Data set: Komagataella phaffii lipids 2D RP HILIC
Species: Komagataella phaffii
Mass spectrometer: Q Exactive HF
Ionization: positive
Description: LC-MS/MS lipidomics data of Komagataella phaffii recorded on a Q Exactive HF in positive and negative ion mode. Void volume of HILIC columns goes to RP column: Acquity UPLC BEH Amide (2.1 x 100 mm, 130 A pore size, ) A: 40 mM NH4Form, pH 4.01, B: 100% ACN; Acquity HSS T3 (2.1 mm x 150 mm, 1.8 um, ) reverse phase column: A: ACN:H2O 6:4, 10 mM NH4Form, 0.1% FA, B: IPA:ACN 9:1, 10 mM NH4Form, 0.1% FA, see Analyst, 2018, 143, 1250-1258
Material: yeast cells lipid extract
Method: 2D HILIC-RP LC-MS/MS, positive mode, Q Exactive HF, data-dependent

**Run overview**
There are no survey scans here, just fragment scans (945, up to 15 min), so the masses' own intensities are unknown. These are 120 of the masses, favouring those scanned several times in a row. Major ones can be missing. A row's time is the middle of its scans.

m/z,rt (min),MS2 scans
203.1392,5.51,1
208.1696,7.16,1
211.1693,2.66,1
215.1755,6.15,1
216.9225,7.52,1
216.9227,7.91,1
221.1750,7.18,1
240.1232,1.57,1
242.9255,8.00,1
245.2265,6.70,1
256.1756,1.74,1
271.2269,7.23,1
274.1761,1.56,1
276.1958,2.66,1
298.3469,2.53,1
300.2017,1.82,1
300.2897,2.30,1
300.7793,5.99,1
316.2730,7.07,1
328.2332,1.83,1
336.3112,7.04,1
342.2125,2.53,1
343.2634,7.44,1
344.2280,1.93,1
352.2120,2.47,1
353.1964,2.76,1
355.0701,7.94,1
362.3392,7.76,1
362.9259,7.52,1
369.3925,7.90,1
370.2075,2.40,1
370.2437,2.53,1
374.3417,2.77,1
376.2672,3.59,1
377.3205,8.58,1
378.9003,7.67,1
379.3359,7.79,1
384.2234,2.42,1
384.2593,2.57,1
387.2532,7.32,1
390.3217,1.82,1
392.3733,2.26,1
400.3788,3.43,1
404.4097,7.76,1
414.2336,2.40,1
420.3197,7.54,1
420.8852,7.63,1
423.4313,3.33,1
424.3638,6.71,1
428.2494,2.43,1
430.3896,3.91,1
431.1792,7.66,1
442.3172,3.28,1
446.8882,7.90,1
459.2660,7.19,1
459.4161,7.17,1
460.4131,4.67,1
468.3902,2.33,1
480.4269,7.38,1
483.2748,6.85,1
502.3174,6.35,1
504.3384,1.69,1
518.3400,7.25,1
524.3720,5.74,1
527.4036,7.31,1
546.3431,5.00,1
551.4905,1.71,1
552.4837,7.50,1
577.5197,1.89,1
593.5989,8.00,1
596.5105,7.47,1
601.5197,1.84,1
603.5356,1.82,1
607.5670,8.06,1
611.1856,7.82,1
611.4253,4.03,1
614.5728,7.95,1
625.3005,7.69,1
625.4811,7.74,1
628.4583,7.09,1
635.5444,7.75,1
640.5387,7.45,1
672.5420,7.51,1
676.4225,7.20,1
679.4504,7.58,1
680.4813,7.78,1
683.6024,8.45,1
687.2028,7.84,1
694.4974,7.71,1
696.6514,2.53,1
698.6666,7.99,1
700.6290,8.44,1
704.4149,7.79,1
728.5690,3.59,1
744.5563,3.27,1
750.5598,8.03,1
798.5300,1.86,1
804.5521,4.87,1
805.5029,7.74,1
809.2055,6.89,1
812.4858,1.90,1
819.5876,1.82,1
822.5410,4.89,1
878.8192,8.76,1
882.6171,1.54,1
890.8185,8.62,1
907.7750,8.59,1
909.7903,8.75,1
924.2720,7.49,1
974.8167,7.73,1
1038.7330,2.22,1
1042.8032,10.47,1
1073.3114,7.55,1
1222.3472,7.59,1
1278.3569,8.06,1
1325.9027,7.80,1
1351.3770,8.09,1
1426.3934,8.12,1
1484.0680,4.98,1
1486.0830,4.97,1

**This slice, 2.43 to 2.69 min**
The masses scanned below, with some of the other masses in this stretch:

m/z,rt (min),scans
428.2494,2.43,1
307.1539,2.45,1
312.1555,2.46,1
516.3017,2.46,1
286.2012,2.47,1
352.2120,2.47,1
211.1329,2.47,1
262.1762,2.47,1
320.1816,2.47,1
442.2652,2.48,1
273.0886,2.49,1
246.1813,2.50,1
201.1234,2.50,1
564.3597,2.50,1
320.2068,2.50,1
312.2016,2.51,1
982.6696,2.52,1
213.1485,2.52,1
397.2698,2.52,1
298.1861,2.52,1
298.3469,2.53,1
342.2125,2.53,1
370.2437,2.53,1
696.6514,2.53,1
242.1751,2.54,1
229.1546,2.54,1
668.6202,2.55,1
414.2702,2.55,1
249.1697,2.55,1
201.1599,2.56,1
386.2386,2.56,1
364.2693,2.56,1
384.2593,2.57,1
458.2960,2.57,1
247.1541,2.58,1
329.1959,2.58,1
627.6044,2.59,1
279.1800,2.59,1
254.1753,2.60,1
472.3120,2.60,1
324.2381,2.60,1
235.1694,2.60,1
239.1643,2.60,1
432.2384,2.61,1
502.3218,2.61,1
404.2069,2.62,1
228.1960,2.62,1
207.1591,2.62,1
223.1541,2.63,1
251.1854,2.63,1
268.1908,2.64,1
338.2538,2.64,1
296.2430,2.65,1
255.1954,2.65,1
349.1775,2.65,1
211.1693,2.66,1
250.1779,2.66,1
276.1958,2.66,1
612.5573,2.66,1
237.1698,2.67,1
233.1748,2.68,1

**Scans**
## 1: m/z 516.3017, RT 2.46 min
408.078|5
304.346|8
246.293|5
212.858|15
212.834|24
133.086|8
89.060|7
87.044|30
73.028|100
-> Low-mass fragments fit 133.086 C6H13O3+, 89.060 C4H9O2+, 87.044 C4H7O2+, 73.028 C3H5O2+. Candidate ion formulas, none certain: C22H46NO12+, score 0.23.

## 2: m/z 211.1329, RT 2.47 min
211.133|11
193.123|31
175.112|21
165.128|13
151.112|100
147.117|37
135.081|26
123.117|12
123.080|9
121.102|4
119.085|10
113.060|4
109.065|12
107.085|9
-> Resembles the [M+H]+ spectrum of Methyl jasmonate (CCC=CCC1C(=O)CCC1CC(=O)OC, m/z 225.1485); the precursor differs by -CH2. 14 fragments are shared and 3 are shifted. Likely C12H18O3, observed as [M+H]+. Treat the relationship as a lead only.

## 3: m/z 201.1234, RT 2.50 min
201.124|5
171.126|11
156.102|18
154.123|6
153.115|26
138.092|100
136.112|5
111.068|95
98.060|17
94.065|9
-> Ion formula probably C9H17N2O3+. Confidence 0.84.

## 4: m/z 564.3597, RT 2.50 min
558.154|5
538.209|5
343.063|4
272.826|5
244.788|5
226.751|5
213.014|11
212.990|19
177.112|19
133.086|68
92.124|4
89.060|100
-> [M+NH4]+ of C24H50O13: dodecaethylene glycol, OCCOCCOCCOCCOCCOCCOCCOCCOCCOCCOCCOCCO. Confidence 0.93. Class: Organooxygen compounds.
Candidates for C24H50O13 [M+NH4]+, with the chance of each: dodecaethylene glycol, OCCOCCOCCOCCOCCOCCOCCOCCOCCOCCOCCOCCO (93%) | something else (7%)

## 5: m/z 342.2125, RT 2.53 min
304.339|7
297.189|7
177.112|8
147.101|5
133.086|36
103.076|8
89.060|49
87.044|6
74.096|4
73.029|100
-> Likely formula C14H28O8 ([M+NH4]+, ion C14H32NO8+). Confidence 0.98.
Candidates for C14H28O8 [M+NH4]+, with the chance of each: COCCOCCOCCOCCOCCOCCOC=O (17%) | something else (83%)

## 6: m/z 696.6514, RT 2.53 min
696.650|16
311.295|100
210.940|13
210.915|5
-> Ion formula probably C43H86NO5+. Confidence 0.81.

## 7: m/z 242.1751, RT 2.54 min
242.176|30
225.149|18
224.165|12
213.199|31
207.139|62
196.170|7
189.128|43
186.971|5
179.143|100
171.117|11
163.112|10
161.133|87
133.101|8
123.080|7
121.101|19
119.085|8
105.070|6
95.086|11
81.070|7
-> Ion formula C13H24NO3+; adduct and structure open. Confidence 0.99.

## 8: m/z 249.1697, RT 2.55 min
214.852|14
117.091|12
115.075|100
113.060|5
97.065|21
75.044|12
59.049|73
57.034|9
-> Likely formula C12H24O5 ([M+H]+, ion C12H25O5+). Confidence 0.96. Class: Organooxygen compounds.

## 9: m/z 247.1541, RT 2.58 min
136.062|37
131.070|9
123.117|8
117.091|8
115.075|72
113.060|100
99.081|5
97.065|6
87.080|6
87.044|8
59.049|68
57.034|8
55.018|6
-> Likely formula C12H22O5 ([M+H]+, ion C12H23O5+). Confidence 0.82.

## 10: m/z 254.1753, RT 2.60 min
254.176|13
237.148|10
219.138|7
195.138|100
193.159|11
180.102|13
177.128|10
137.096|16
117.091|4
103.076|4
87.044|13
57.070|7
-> Ion formula C14H24NO3+; adduct and structure open. Confidence 0.99.

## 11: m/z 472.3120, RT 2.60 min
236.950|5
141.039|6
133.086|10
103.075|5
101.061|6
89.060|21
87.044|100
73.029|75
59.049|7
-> Ion formula probably C21H46NO10+. The call may need more than this one scan. Confidence 0.54.
Candidates, with the chance of each: CCCCOCCOCCOCCOCCOCCOCCOCCOCC(=O)OC as [M+NH4]+ (11%) | COCCOCCOCCOCCOCCOCCOCCOCC(=O)OC(C)(C)C as [M+NH4]+ (6%) | COCCOCCOCCOCCOCCOCCOCCOCCOCCOCCN as [M+H]+ (3%) | something else (80%)

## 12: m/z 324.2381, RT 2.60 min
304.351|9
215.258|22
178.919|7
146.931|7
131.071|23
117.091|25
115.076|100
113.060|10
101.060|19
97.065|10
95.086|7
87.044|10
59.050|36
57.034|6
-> Ion formula probably C15H34NO6+. Confidence 0.75.

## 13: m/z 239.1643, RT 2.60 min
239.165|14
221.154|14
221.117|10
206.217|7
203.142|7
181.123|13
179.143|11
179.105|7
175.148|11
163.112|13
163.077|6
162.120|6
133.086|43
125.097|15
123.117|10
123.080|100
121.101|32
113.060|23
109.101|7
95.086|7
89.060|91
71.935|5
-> Ion formula C14H23O3+; adduct and structure open. Confidence 0.99.

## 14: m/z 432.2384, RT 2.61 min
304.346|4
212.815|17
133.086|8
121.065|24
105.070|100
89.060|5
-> Likely formula C24H30O6 ([M+NH4]+, ion C24H34NO6+). Confidence 0.95.

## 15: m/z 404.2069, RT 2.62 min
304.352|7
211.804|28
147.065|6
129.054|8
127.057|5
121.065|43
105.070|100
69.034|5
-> Likely formula C22H26O6 ([M+NH4]+, ion C22H30NO6+). Confidence 0.94.
Candidates for C22H26O6 [M+NH4]+, with the chance of each: Cc1ccc(C2OC3COC(c4ccc(C)cc4)OC3C(C(O)CO)O2)cc1 (47%) | Cc1ccc(C2OCC(C(O)C(O)C3COC(c4ccc(C)cc4)O3)O2)cc1 (9%) | Cc1ccccc1C1OC2COC(c3ccccc3C)OC2C(C(O)CO)O1 (4%) | Cc1ccc(C2OCC(C3OC(c4ccc(C)cc4)OC3C(O)CO)O2)cc1 (3%) | something else (37%)

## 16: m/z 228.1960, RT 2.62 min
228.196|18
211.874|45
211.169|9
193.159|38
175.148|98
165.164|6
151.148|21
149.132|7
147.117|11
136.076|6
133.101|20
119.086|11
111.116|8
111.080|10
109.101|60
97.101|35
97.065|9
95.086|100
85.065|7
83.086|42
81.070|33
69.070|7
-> Ion formula C13H26NO2+; adduct and structure open. Confidence 1.00. Class: Fatty Acyls.

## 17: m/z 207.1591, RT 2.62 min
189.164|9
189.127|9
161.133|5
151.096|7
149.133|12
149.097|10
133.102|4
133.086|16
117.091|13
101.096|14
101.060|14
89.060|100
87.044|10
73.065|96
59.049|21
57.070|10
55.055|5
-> Likely formula C10H22O4 ([M+H]+, ion C10H23O4+). Confidence 0.93. Class: Organooxygen compounds.
Candidates for C10H22O4 [M+H]+, with the chance of each: COCC(C)OCC(C)OCC(C)O (23%) | 3-[3-(3-methoxypropoxy)propoxy]propan-1-ol, COCCCOCCCOCCCO (5%) | 1-[1-(2-methoxypropoxy)propan-2-yloxy]propan-2-ol, COC(C)COCC(C)OCC(C)O (3%) | something else (69%)

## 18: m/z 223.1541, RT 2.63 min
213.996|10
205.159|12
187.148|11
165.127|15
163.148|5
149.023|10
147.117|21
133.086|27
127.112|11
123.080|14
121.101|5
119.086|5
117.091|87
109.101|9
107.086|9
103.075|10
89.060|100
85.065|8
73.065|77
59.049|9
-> Likely formula C10H22O5 ([M+H]+, ion C10H23O5+). Confidence 0.99. Class: Organooxygen compounds.
Candidates for C10H22O5 [M+H]+, with the chance of each: 3,6,9,12-Tetraoxatetradecan-1-ol, CCOCCOCCOCCOCCO (32%) | something else (68%)

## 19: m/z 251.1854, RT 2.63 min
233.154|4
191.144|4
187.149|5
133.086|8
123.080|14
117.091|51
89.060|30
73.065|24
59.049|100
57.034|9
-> Likely formula C12H26O5 ([M+H]+, ion C12H27O5+). Confidence 0.94. Class: Organooxygen compounds.

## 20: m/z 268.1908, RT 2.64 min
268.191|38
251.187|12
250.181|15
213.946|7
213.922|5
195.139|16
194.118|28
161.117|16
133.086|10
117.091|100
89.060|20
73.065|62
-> Ion formula C15H26NO3+; adduct and structure open. Confidence 0.99.

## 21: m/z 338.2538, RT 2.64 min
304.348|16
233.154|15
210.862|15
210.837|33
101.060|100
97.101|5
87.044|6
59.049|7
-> Low-mass fragments fit 101.060 C5H9O2+, 87.044 C4H7O2+, 59.049 C3H7O+.

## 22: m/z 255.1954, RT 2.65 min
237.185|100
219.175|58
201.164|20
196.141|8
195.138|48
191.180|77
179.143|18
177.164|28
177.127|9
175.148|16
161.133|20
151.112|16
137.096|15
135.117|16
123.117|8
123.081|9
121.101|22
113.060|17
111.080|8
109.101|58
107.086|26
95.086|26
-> Ion formula C15H27O3+; adduct and structure open. Confidence 1.00.

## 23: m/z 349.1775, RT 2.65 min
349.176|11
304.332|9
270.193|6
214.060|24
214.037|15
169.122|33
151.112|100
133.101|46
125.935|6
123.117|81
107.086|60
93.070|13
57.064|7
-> Low-mass fragments fit 169.122 C10H17O2+, 151.112 C10H15O+, 133.101 C10H13+, 123.117 C9H15+, 107.086 C8H11+. Candidate ion formulas, none certain: C16H30O6P+, score 0.50; C21H26NaO3+, score 0.18. The first would be C16H29O6P as [M+H]+.

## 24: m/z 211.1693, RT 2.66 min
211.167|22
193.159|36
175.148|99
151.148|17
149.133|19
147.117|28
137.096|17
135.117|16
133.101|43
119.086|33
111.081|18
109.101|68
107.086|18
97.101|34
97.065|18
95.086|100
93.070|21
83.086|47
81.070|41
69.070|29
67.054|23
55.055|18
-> Neutral losses: H2O to 193.159, 2 H2O to 175.148, C2H4O2 to 151.148. Likely the lipid FA 13:1;O (C13H24O3, [M+H-H2O]+). Confidence 0.74.

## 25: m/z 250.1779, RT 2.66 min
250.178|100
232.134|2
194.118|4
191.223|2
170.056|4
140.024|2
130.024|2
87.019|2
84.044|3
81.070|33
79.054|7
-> [M+Na]+ of C13H25NO2; a weak lead is 13-aminotridec-8-enoic acid, NCCCCC=CCCCCCCC(=O)O or something close to it. Confidence 0.62. Class: Fatty Acyls. Another ion of the same compound would help confirm this.

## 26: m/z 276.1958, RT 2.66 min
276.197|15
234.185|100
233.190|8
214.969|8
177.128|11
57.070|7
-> Ion formula C17H26NO2+; adduct and structure open. Confidence 0.99.

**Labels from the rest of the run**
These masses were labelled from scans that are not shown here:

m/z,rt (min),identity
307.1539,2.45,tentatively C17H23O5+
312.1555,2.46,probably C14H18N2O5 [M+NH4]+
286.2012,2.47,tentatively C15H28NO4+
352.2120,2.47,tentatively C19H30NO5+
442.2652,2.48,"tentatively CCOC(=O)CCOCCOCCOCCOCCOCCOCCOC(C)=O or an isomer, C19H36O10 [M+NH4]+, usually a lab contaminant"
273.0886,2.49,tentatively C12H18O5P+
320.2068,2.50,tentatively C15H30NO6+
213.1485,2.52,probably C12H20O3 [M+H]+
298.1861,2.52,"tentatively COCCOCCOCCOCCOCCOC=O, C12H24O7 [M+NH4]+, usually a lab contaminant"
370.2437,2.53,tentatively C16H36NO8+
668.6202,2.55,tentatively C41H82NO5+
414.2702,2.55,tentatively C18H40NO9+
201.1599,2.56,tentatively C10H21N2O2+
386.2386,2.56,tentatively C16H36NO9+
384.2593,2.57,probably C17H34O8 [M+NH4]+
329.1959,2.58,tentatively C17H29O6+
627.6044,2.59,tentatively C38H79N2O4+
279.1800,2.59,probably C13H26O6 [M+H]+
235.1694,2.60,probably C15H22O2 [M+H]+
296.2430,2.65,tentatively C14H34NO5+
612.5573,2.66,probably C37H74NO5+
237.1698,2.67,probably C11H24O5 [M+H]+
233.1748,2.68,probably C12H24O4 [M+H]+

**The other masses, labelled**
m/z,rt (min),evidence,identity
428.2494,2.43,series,"likely an ethoxylated polymer, in a series with steps of C2H4O"
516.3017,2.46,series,"likely an ethoxylated polymer, in a series with steps of C2H4O"
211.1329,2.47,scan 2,probably C12H18O3 [M+H]+
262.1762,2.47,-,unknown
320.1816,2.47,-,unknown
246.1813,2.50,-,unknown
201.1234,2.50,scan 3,tentatively C9H17N2O3+
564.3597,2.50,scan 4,"dodecaethylene glycol, C24H50O13 [M+NH4]+, usually a lab contaminant"
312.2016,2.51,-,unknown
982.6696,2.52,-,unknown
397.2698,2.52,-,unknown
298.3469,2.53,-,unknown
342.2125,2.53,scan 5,probably C14H28O8 [M+NH4]+
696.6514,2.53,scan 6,tentatively C43H86NO5+
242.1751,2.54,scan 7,C13H24NO3+
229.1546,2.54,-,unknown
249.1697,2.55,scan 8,probably C12H24O5 [M+H]+
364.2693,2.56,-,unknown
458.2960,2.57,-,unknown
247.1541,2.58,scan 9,probably C12H22O5 [M+H]+
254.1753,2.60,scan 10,C14H24NO3+
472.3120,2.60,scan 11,tentatively C21H46NO10+
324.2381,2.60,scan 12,tentatively C15H34NO6+
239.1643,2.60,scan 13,C14H23O3+
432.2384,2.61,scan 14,probably C24H30O6 [M+NH4]+
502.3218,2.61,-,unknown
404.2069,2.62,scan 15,probably C22H26O6 [M+NH4]+
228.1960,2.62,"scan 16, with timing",probably [M+H]+ of the molecule that gives 250.1779 (tentatively 13-aminotridec-8-enoic acid or an isomer)
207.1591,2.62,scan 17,probably C10H22O4 [M+H]+
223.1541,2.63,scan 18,probably C10H22O5 [M+H]+
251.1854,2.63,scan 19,probably C12H26O5 [M+H]+
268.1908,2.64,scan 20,C15H26NO3+
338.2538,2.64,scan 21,unknown
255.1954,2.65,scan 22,C15H27O3+
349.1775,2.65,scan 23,unknown
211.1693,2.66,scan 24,"likely FA 13:1;O, C13H24O3 [M+H-H2O]+"
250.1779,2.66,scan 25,"tentatively 13-aminotridec-8-enoic acid or an isomer, C13H25NO2 [M+Na]+"
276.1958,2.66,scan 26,C17H26NO2+

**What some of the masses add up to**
- At 2.66 min, 2 masses probably come from one molecule, tentatively 13-aminotridec-8-enoic acid or an isomer (C13H25NO2): 250.1779 [M+Na]+ and 228.1960 [M+H]+.